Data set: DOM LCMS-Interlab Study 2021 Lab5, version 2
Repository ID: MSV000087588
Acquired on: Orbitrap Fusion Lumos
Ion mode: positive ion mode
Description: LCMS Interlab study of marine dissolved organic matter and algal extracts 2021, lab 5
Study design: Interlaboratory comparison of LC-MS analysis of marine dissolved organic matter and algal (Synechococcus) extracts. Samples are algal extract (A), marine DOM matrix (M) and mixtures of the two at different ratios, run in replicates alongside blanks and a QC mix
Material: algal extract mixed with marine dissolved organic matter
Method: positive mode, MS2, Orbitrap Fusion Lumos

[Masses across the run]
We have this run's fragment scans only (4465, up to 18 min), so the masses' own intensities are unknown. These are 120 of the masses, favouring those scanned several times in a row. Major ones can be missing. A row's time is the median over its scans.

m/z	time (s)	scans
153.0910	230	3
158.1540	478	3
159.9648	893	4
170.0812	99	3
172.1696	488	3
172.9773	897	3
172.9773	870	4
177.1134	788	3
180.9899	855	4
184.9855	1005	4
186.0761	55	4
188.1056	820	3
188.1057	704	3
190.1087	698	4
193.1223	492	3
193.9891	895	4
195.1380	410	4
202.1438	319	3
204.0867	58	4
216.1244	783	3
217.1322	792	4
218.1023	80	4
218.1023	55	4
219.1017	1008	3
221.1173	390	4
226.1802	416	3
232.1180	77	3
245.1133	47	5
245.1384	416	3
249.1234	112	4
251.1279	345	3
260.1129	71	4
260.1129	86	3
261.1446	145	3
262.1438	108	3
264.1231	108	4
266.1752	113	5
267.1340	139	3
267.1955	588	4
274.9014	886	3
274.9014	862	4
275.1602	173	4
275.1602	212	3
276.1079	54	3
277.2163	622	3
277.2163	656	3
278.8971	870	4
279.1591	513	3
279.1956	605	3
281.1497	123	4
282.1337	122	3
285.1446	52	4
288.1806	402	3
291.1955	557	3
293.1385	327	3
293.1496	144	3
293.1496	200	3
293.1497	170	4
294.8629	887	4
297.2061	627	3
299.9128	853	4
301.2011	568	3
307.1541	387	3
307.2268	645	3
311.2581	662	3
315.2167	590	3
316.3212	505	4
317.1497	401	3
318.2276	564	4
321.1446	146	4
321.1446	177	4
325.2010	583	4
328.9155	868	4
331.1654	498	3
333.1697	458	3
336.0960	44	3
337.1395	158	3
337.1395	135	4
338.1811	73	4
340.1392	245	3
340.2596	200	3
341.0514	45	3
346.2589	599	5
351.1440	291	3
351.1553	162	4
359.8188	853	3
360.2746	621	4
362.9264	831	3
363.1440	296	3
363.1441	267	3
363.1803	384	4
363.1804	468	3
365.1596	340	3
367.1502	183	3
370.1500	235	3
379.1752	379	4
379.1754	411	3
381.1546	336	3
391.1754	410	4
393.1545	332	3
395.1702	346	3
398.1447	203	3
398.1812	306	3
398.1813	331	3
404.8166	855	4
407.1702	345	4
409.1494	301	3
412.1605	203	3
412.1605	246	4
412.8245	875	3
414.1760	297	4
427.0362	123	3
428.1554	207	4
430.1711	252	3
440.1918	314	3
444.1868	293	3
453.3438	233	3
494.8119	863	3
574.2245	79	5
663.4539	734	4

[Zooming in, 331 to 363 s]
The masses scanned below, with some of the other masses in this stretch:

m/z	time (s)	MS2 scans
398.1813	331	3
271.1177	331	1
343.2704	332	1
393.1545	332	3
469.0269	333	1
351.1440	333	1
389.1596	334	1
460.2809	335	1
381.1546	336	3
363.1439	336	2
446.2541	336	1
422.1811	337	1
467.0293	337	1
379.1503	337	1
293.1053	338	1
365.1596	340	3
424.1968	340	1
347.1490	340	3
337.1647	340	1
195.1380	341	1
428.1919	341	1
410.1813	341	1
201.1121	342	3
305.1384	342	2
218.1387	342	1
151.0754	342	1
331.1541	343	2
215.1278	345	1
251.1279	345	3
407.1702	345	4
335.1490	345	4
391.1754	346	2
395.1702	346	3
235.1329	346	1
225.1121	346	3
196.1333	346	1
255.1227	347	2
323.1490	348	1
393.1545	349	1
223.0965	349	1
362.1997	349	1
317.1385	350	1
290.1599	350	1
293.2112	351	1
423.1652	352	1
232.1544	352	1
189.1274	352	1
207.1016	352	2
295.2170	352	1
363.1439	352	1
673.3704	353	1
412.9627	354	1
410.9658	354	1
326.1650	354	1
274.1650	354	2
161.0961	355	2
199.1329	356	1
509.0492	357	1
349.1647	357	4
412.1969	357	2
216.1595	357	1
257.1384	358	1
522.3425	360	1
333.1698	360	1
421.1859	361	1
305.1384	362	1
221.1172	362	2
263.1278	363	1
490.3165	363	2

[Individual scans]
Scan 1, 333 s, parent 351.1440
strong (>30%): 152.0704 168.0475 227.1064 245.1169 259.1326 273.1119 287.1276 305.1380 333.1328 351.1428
Likely formula C18H22O7 ([M+H]+, ion C18H23O7+).
Assigned peaks:
  351.1428: precursor
  333.1328: C18H21O6+ (loss of H2O)
  305.1380: C17H21O5+ (loss of CH2O2)
  287.1276: C17H19O4+ (loss of CH2O2 + H2O)
  273.1119: C16H17O4+ (loss of C2H6O3)
  259.1326: C16H19O3+ (loss of C2H4O4)
  245.1169: C15H17O3+ (loss of C3H6O4)
  227.1064: C15H15O2+ (loss of C3H8O5)

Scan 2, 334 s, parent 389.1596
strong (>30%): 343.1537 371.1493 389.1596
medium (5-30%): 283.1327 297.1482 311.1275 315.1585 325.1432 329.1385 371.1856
Composition C21H25O7+; not identified further.
Assigned peaks:
  389.1596: precursor
  343.1537: C20H23O5+ (loss of CH2O2)
  329.1385: C19H21O5+ (loss of C2H4O2)
  325.1432: C20H21O4+ (loss of CH2O2 + H2O)
  315.1585: C19H23O4+ (loss of C2H2O3)
  311.1275: C19H19O4+ (loss of C2H6O3)
  297.1482: C19H21O3+ (loss of C2H4O4)
  283.1327: C18H19O3+ (loss of C3H6O4)

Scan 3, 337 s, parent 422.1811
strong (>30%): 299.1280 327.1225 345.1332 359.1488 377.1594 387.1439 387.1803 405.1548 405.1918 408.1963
Likely formula C21H24O8 ([M+NH4]+, ion C21H28NO8+).
Assigned peaks:
  387.1439: C21H23O7+ (loss of H2O + NH3)
  377.1594: C20H25O7+ (loss of CH3NO)
  359.1488: C20H23O6+ (loss of CH5NO2)
  345.1332: C19H21O6+ (loss of C2H7NO2)
  327.1225: C19H19O5+
  299.1280: C18H19O4+ (loss of C3H9NO4)

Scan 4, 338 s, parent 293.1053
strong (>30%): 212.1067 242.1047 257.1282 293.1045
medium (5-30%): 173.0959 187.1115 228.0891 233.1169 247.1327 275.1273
Likely formula C15H17ClN2O2 ([M+H]+, ion C15H18ClN2O2+).
Assigned peaks:
  293.1045: precursor
  257.1282: C15H17N2O2+ (loss of HCl)
  212.1067: C14H14NO+ (loss of CH4ClNO)
  187.1115: C13H15O+ (loss of C2H3ClN2O)
  173.0959: C12H13O+ (loss of C3H5ClN2O)

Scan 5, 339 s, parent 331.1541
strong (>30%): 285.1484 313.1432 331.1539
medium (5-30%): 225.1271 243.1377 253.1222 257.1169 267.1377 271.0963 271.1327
Composition C19H23O5+; not identified further. Possibly formed in the source.
Assigned peaks:
  331.1539: precursor
  313.1432: C19H21O4+ (loss of H2O)
  285.1484: C18H21O3+ (loss of CH2O2)
  271.1327: C17H19O3+ (loss of C2H4O2)
  271.0963: C16H15O4+ (loss of C3H8O)
  267.1377: C18H19O2+ (loss of CH2O2 + H2O)
  257.1169: C16H17O3+ (loss of C3H6O2)
  253.1222: C17H17O2+ (loss of C2H6O3)
  243.1377: C16H19O2+ (loss of C3H4O3)
  225.1271: C16H17O+ (loss of C3H6O4)

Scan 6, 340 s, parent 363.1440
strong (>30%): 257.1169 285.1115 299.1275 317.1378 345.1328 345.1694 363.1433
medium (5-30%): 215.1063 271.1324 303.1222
Likely formula C19H22O7 ([M+H]+, ion C19H23O7+).
Assigned peaks:
  363.1433: precursor
  345.1328: C19H21O6+ (loss of H2O)
  317.1378: C18H21O5+ (loss of CH2O2)
  303.1222: C17H19O5+ (loss of C2H4O2)
  299.1275: C18H19O4+ (loss of CH2O2 + H2O)
  285.1115: C17H17O4+ (loss of C2H6O3)
  271.1324: C17H19O3+ (loss of C2H4O4)
  257.1169: C16H17O3+ (loss of C3H6O4)
  215.1063: C14H15O2+ (loss of C5H8O5)

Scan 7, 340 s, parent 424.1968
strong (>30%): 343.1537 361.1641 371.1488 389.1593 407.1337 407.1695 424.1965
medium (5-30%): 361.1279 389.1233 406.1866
Composition C21H30NO8+; not identified further.
Assigned peaks:
  424.1965: precursor
  407.1695: C21H27O8+ (loss of NH3)
  389.1593: C21H25O7+ (loss of H2O + NH3)
  371.1488: C21H23O6+ (loss of 2 H2O + NH3)
  361.1641: C20H25O6+ (loss of CH5NO2)
  361.1279: C19H21O7+
  343.1537: C20H23O5+

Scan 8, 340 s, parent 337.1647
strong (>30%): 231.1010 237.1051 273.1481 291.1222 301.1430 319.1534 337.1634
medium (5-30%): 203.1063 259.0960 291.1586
Likely formula C18H24O6 ([M+H]+, ion C18H25O6+).
Assigned peaks:
  337.1634: precursor
  319.1534: C18H23O5+ (loss of H2O)
  301.1430: C18H21O4+ (loss of 2 H2O)
  291.1586: C17H23O4+ (loss of CH2O2)
  291.1222: C16H19O5+ (loss of C2H6O)
  273.1481: C17H21O3+ (loss of CH2O2 + H2O)
  259.0960: C15H15O4+
  231.1010: C14H15O3+ (loss of C4H10O3)
  203.1063: C13H15O2+ (loss of C5H10O4)

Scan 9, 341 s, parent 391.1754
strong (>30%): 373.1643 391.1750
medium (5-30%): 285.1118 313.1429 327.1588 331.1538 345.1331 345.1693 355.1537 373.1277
Likely formula C21H26O7 ([M+H]+, ion C21H27O7+).
Assigned peaks:
  391.1750: precursor
  373.1643: C21H25O6+ (loss of H2O)
  355.1537: C21H23O5+ (loss of 2 H2O)
  345.1693: C20H25O5+ (loss of CH2O2)
  345.1331: C19H21O6+ (loss of C2H6O)
  331.1538: C19H23O5+ (loss of C2H4O2)
  327.1588: C20H23O4+ (loss of CH2O2 + H2O)
  313.1429: C19H21O4+ (loss of C2H6O3)
  285.1118: C17H17O4+ (loss of C4H10O3)

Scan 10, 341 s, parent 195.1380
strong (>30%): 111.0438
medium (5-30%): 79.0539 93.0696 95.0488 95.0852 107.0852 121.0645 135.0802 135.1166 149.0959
Composition C12H19O2+; not identified further.
Assigned peaks:
  149.0959: C10H13O+ (loss of C2H6O)
  135.1166: C10H15+ (loss of C2H4O2)
  135.0802: C9H11O+ (loss of C3H8O)
  121.0645: C8H9O+ (loss of C4H10O)
  111.0438: C6H7O2+ (loss of C6H12)
  107.0852: C8H11+ (loss of C4H8O2)
  95.0852: C7H11+ (loss of C5H8O2)
  95.0488: C6H7O+ (loss of C6H12O)
  93.0696: C7H9+ (loss of C5H10O2)
  79.0539: C6H7+ (loss of C6H12O2)

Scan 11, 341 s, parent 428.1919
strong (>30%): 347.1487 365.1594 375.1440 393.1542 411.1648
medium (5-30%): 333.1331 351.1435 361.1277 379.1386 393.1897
Likely formula C20H26O9 ([M+NH4]+, ion C20H30NO9+). A better scan would help confirm this.
Assigned peaks:
  411.1648: C20H27O9+ (loss of NH3)
  393.1542: C20H25O8+ (loss of H2O + NH3)
  379.1386: C19H23O8+
  375.1440: C20H23O7+ (loss of 2 H2O + NH3)
  365.1594: C19H25O7+ (loss of CH5NO2)
  361.1277: C19H21O7+
  351.1435: C18H23O7+ (loss of C2H7NO2)
  347.1487: C19H23O6+
  333.1331: C18H21O6+

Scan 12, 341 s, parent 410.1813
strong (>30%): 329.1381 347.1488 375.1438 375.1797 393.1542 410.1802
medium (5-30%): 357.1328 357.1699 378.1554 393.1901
Composition C20H28NO8+; not identified further.
Assigned peaks:
  410.1802: precursor
  393.1542: C20H25O8+ (loss of NH3)
  375.1438: C20H23O7+ (loss of H2O + NH3)
  357.1328: C20H21O6+ (loss of 2 H2O + NH3)
  347.1488: C19H23O6+ (loss of CH5NO2)
  329.1381: C19H21O5+

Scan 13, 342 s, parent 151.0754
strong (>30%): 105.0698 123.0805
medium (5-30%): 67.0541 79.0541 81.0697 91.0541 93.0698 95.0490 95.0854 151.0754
Composition C9H11O2+; not identified further.
Assigned peaks:
  151.0754: precursor
  123.0805: C8H11O+ (loss of CO)
  105.0698: C8H9+ (loss of CH2O2)
  95.0854: C7H11+ (loss of C2O2)
  95.0490: C6H7O+ (loss of C3H4O)
  93.0698: C7H9+ (loss of C2H2O2)
  91.0541: C7H7+ (loss of C2H4O2)
  81.0697: C6H9+ (loss of C3H2O2)
  79.0541: C6H7+ (loss of C3H4O2)
  67.0541: C5H7+ (loss of C4H4O2)

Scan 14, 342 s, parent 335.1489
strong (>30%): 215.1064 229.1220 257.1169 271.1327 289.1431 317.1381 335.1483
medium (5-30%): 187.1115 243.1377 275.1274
Composition C18H23O6+; not identified further.
Assigned peaks:
  335.1483: precursor
  317.1381: C18H21O5+ (loss of H2O)
  289.1431: C17H21O4+ (loss of CH2O2)
  275.1274: C16H19O4+ (loss of C2H4O2)
  271.1327: C17H19O3+ (loss of CH2O2 + H2O)
  257.1169: C16H17O3+ (loss of C2H6O3)
  243.1377: C16H19O2+ (loss of C2H4O4)
  229.1220: C15H17O2+ (loss of C3H6O4)
  215.1064: C14H15O2+ (loss of C4H8O4)
  187.1115: C13H15O+ (loss of C5H8O5)

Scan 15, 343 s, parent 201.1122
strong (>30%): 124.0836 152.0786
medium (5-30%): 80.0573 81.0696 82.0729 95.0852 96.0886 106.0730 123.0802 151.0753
Composition C10H17O4+; not identified further. A better scan would help confirm this. Much of the strong signal is not assigned to this ion.

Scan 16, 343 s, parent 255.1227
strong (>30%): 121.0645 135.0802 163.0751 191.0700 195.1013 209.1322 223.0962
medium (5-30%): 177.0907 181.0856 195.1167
Likely formula C13H18O5 ([M+H]+, ion C13H19O5+).
Assigned peaks:
  223.0962: C12H15O4+ (loss of CH4O)
  195.1013: C11H15O3+ (loss of C2H4O2)
  191.0700: C11H11O3+
  181.0856: C10H13O3+ (loss of C3H6O2)
  177.0907: C11H13O2+ (loss of C2H6O3)
  163.0751: C10H11O2+ (loss of C3H8O3)
  135.0802: C9H11O+ (loss of C4H8O4)
  121.0645: C8H9O+ (loss of C5H10O4)

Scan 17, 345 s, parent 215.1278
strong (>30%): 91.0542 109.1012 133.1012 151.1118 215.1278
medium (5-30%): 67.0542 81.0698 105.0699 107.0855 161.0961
Tentatively the lipid FA 11:2;O2 (C11H18O4, [M+H]+).
Assigned peaks:
  215.1278: precursor
  161.0961: C11H13O+ (loss of 3 H2O)
  151.1118: C10H15O+ (loss of CH2O2 + H2O)
  133.1012: C10H13+
  109.1012: C8H13+ (loss of C3H6O4)
  107.0855: C8H11+ (loss of C3H8O4)
  105.0699: C8H9+
  91.0542: C7H7+
  81.0698: C6H9+ (loss of C5H10O4)
  67.0542: C5H7+ (loss of C6H12O4)

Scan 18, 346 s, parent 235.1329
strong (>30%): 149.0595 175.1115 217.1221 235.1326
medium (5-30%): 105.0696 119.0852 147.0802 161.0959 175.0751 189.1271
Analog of Damsin (C=C1C(=O)OC2C1CCC(C)C1CCC(=O)C12C); mass difference -14.0157, -CH2. (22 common, 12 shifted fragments) Ion C14H19O3+, neutral C14H18O3. The link is tentative.
Assigned peaks:
  235.1326: precursor
  217.1221: C14H17O2+ (loss of H2O)
  189.1271: C13H17O+ (loss of CH2O2)
  175.1115: C12H15O+ (loss of C2H4O2)
  175.0751: C11H11O2+ (loss of C3H8O)
  161.0959: C11H13O+ (loss of C3H6O2)
  147.0802: C10H11O+ (loss of C4H8O2)
  119.0852: C9H11+ (loss of C5H8O3)
  105.0696: C8H9+ (loss of C6H10O3)

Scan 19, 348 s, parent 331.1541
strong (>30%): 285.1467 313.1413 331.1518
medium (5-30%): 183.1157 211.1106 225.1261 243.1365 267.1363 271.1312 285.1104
Composition C19H23O5+; not identified further.
Assigned peaks:
  331.1518: precursor
  243.1365: C16H19O2+ (loss of C3H4O3)
  225.1261: C16H17O+ (loss of C3H6O4)
  211.1106: C15H15O+ (loss of C4H8O4)
  183.1157: C14H15+ (loss of C5H8O5)

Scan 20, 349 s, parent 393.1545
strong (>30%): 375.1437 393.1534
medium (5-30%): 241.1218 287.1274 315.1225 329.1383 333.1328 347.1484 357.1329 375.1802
Likely formula C20H24O8 ([M+H]+, ion C20H25O8+).
Assigned peaks:
  393.1534: precursor
  375.1437: C20H23O7+ (loss of H2O)
  357.1329: C20H21O6+ (loss of 2 H2O)
  347.1484: C19H23O6+ (loss of CH2O2)
  333.1328: C18H21O6+ (loss of C2H4O2)
  329.1383: C19H21O5+ (loss of CH2O2 + H2O)
  315.1225: C18H19O5+ (loss of C2H6O3)
  287.1274: C17H19O4+ (loss of C3H6O4)
  241.1218: C16H17O2+ (loss of C4H8O6)

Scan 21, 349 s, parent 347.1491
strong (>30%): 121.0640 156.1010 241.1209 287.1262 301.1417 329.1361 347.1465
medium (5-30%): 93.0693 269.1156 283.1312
Likely formula C19H22O6 ([M+H]+, ion C19H23O6+).
Assigned peaks:
  347.1465: precursor
  241.1209: C16H17O2+ (loss of C3H6O4)
  121.0640: C8H9O+
  93.0693: C7H9+

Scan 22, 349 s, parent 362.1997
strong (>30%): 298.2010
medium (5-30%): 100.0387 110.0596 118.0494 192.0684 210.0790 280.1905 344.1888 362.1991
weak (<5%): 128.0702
Formula only (level 4): C17H31NO5S, [M+H]+.
Assigned peaks:
  362.1991: precursor
  344.1888: C17H30NO4S+ (loss of H2O)
  298.2010: C16H28NO4+ (loss of CH4OS)
  280.1905: C16H26NO3+
  210.0790: C7H16NO4S+ (loss of C10H16O)
  192.0684: C7H14NO3S+ (loss of C10H18O2)
  118.0494: C4H8NO3+
  110.0596: C6H8NO+
  100.0387: C4H6NO2+

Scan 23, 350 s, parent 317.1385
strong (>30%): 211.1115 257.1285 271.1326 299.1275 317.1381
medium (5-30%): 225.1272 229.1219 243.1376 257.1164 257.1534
Composition C18H21O5+; not identified further.
Assigned peaks:
  317.1381: precursor
  299.1275: C18H19O4+ (loss of H2O)
  271.1326: C17H19O3+ (loss of CH2O2)
  257.1164: C16H17O3+ (loss of C2H4O2)
  243.1376: C16H19O2+ (loss of C2H2O3)
  229.1219: C15H17O2+ (loss of C3H4O3)
  225.1272: C16H17O+ (loss of C2H4O4)
  211.1115: C15H15O+ (loss of C3H6O4)

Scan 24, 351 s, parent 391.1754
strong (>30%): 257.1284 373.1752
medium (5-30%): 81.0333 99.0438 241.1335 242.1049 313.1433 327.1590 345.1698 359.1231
Likely formula C21H26O7 ([M+H]+, ion C21H27O7+). Much of the strong signal is not assigned to this ion.

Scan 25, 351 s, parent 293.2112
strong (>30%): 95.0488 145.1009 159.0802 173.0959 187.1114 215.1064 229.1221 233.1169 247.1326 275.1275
Best ion formula, uncertain: C18H29O3+. The call may need more than this one scan.
Assigned peaks:
  159.0802: C11H11O+
  145.1009: C11H13+ (loss of C7H16O3)
  95.0488: C6H7O+ (loss of C12H22O2)

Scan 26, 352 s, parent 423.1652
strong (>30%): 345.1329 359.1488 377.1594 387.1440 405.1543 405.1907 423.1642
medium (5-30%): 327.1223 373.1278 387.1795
Likely formula C21H26O9 ([M+H]+, ion C21H27O9+).
Assigned peaks:
  423.1642: precursor
  405.1543: C21H25O8+ (loss of H2O)
  387.1440: C21H23O7+ (loss of 2 H2O)
  377.1594: C20H25O7+ (loss of CH2O2)
  373.1278: C20H21O7+
  359.1488: C20H23O6+ (loss of CH2O2 + H2O)
  345.1329: C19H21O6+ (loss of C2H6O3)
  327.1223: C19H19O5+

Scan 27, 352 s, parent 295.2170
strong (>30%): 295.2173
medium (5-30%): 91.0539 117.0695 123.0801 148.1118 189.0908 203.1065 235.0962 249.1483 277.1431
Best ion formula, uncertain: C20H27N2+. The call may need more than this one scan.

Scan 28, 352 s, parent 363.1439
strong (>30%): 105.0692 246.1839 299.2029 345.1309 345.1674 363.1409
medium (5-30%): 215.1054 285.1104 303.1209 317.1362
Likely formula C19H22O7 ([M+H]+, ion C19H23O7+).

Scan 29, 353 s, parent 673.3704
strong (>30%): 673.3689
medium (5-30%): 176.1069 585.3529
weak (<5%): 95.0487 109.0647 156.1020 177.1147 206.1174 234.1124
Tentative formulas, best first: C36H53N2O10+ 0.11.

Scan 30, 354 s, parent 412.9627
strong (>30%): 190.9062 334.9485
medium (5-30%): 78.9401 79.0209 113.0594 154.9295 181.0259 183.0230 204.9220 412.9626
Reads as inorganic or metal-containing ion.

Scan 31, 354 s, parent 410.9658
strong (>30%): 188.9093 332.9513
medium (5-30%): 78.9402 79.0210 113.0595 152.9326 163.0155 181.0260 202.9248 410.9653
Reads as inorganic or metal-containing ion.

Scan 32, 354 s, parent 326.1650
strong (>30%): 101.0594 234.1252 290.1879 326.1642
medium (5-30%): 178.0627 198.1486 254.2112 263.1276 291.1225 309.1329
Neutral losses: HCl to 290.1879. Low-mass fragments fit 101.0594 C5H9O2+.

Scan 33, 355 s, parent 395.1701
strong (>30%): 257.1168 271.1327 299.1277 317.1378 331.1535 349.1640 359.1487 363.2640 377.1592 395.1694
Likely formula C20H26O8 ([M+H]+, ion C20H27O8+).
Structure candidates for C20H26O8 [M+H]+, most likely first:
  C=C1CC2OC(=O)C(C)C2C(CC(=O)O)(C(=O)OC)C1CCC(C)=CC(=O)O, p=6%
  COC(=O)C(C)C1OC(=O)C=C2C1C(O)C1OC(=O)C3(C)CCC(O)C2(C)C13, p=4%
  none of these, p=90%
Assigned peaks:
  395.1694: precursor
  377.1592: C20H25O7+ (loss of H2O)
  359.1487: C20H23O6+ (loss of 2 H2O)
  349.1640: C19H25O6+ (loss of CH2O2)
  331.1535: C19H23O5+ (loss of CH2O2 + H2O)
  317.1378: C18H21O5+ (loss of C2H6O3)
  299.1277: C18H19O4+
  271.1327: C17H19O3+ (loss of C3H8O5)
  257.1168: C16H17O3+ (loss of C4H10O5)

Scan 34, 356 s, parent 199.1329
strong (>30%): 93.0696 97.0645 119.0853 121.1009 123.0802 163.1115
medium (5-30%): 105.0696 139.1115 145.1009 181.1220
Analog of 3-hydroxy-8-undecenoic acid (CCC=CCCCCC(O)CC(=O)O); mass difference -2.0157, -H2. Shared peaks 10, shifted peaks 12. So [M+H]+ of C11H18O3. The formula is firmer than the structure.
Assigned peaks:
  181.1220: C11H17O2+ (loss of H2O)
  163.1115: C11H15O+ (loss of 2 H2O)
  145.1009: C11H13+ (loss of 3 H2O)
  139.1115: C9H15O+ (loss of C2H4O2)
  123.0802: C8H11O+ (loss of C3H8O2)
  121.1009: C9H13+ (loss of C2H6O3)
  119.0853: C9H11+
  105.0696: C8H9+
  97.0645: C6H9O+ (loss of C5H10O2)
  93.0696: C7H9+ (loss of C4H10O3)

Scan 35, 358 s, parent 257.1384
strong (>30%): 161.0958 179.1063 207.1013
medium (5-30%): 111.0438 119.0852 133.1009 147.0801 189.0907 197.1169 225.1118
Likely formula C13H20O5 ([M+H]+, ion C13H21O5+).
Assigned peaks:
  225.1118: C12H17O4+ (loss of CH4O)
  207.1013: C12H15O3+
  197.1169: C11H17O3+ (loss of C2H4O2)
  189.0907: C12H13O2+
  179.1063: C11H15O2+ (loss of C2H6O3)
  161.0958: C11H13O+
  147.0801: C10H11O+
  133.1009: C10H13+ (loss of C3H8O5)
  119.0852: C9H11+ (loss of C4H10O5)
  111.0438: C6H7O2+ (loss of C7H14O3)

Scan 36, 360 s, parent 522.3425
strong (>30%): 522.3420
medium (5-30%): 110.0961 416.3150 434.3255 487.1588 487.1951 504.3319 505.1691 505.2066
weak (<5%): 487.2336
Best ion formula, uncertain: C29H48NO7+. The call may need more than this one scan.

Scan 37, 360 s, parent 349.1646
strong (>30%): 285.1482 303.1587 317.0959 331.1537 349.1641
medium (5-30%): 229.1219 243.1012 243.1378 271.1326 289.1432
Likely formula C19H24O6 ([M+H]+, ion C19H25O6+).
Assigned peaks:
  349.1641: precursor
  331.1537: C19H23O5+ (loss of H2O)
  303.1587: C18H23O4+ (loss of CH2O2)
  289.1432: C17H21O4+ (loss of C2H4O2)
  285.1482: C18H21O3+ (loss of CH2O2 + H2O)
  271.1326: C17H19O3+ (loss of C2H6O3)
  243.1378: C16H19O2+ (loss of C3H6O4)
  243.1012: C15H15O3+ (loss of C4H10O3)
  229.1219: C15H17O2+ (loss of C4H8O4)

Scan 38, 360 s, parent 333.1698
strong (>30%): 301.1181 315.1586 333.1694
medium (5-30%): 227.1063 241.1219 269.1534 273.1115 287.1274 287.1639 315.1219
Composition C19H25O5+; not identified further.
Assigned peaks:
  333.1694: precursor
  315.1586: C19H23O4+ (loss of H2O)
  287.1639: C18H23O3+ (loss of CH2O2)
  287.1274: C17H19O4+ (loss of C2H6O)
  273.1115: C16H17O4+ (loss of C3H8O)
  269.1534: C18H21O2+ (loss of CH2O2 + H2O)
  241.1219: C16H17O2+ (loss of C3H8O3)
  227.1063: C15H15O2+ (loss of C4H10O3)

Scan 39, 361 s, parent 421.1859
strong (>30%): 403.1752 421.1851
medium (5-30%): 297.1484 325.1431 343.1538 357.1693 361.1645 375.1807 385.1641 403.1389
Likely formula C22H28O8 ([M+H]+, ion C22H29O8+).
Assigned peaks:
  421.1851: precursor
  403.1752: C22H27O7+ (loss of H2O)
  385.1641: C22H25O6+ (loss of 2 H2O)
  361.1645: C20H25O6+ (loss of C2H4O2)
  357.1693: C21H25O5+ (loss of CH2O2 + H2O)
  343.1538: C20H23O5+ (loss of C2H6O3)
  325.1431: C20H21O4+
  297.1484: C19H21O3+ (loss of C3H8O5)

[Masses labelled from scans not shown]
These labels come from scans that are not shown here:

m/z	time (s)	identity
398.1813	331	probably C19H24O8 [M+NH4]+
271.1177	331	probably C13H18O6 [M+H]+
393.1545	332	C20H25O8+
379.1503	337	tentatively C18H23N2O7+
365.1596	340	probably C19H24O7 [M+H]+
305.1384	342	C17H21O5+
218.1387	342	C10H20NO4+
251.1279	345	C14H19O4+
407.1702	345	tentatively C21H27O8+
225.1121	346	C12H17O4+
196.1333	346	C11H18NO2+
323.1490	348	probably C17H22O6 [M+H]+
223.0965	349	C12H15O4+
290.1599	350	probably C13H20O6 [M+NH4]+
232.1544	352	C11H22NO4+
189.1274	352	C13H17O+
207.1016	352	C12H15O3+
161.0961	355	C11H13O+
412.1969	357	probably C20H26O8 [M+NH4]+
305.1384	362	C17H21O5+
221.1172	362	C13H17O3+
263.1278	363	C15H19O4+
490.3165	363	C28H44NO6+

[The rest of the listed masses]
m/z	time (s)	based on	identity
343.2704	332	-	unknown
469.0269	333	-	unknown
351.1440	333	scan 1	probably C18H22O7 [M+H]+
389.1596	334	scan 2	C21H25O7+
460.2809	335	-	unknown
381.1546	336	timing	probably [M+H]+ of the molecule that gives 398.1813 (C19H24O8)
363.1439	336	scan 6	probably C19H22O7 [M+H]+
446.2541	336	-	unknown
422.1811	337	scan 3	probably C21H24O8 [M+NH4]+
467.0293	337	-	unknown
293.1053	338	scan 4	probably C15H17ClN2O2 [M+H]+
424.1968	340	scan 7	C21H30NO8+
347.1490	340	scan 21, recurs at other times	probably C19H22O6 [M+H]+ (perhaps background, or a peak's tail)
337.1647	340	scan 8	probably C18H24O6 [M+H]+
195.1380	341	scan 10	C12H19O2+
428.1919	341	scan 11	probably C20H26O9 [M+NH4]+
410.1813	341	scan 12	C20H28NO8+
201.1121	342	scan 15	probably C10H17O4+ (the spectrum may be mixed)
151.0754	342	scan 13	C9H11O2+
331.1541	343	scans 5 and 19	C19H23O5+
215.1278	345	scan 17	tentatively FA 11:2;O2, C11H18O4 [M+H]+
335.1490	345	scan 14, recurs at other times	C18H23O6+ (perhaps background, or a peak's tail)
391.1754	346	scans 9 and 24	probably C21H26O7 [M+H]+
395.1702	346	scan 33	probably C20H26O8 [M+H]+
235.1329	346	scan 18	C14H19O3+
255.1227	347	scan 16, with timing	probably [M+H-H2O]+ of the molecule that gives 290.1599 (C13H20O6)
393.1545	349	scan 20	probably C20H24O8 [M+H]+
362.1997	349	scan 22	probably C17H31NO5S [M+H]+
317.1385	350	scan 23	C18H21O5+
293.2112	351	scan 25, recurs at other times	tentatively C18H29O3+ (perhaps background, or a peak's tail)
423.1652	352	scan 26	probably C21H26O9 [M+H]+
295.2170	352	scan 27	tentatively C20H27N2+
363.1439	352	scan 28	probably C19H22O7 [M+H]+
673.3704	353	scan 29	unknown
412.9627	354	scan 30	probably an inorganic or metal-containing ion
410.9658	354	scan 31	probably an inorganic or metal-containing ion
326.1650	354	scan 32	unknown
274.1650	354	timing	probably [M+NH4]+ of the molecule that gives 257.1384 (C13H20O5)
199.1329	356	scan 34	probably C11H18O3 [M+H]+
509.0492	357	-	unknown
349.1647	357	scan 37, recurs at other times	probably C19H24O6 [M+H]+ (perhaps background, or a peak's tail)
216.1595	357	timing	probably [M+NH4]+ of the molecule that gives 199.1329 (C11H18O3)
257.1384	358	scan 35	probably C13H20O5 [M+H]+
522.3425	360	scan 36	tentatively C29H48NO7+
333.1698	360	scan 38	C19H25O5+
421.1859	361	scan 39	probably C22H28O8 [M+H]+

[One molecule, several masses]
- At 331 s, 2 masses probably come from one molecule, C19H24O8: 398.1813 [M+NH4]+ and 381.1546 [M+H]+.
- At 350 s, 2 masses probably come from one molecule, C13H20O6: 290.1599 [M+NH4]+ and 255.1227 [M+H-H2O]+.
- At 356 s, 2 masses probably come from one molecule, C11H18O3: 199.1329 [M+H]+ and 216.1595 [M+NH4]+.
- At 358 s, 2 masses probably come from one molecule, C13H20O5: 257.1384 [M+H]+ and 274.1650 [M+NH4]+.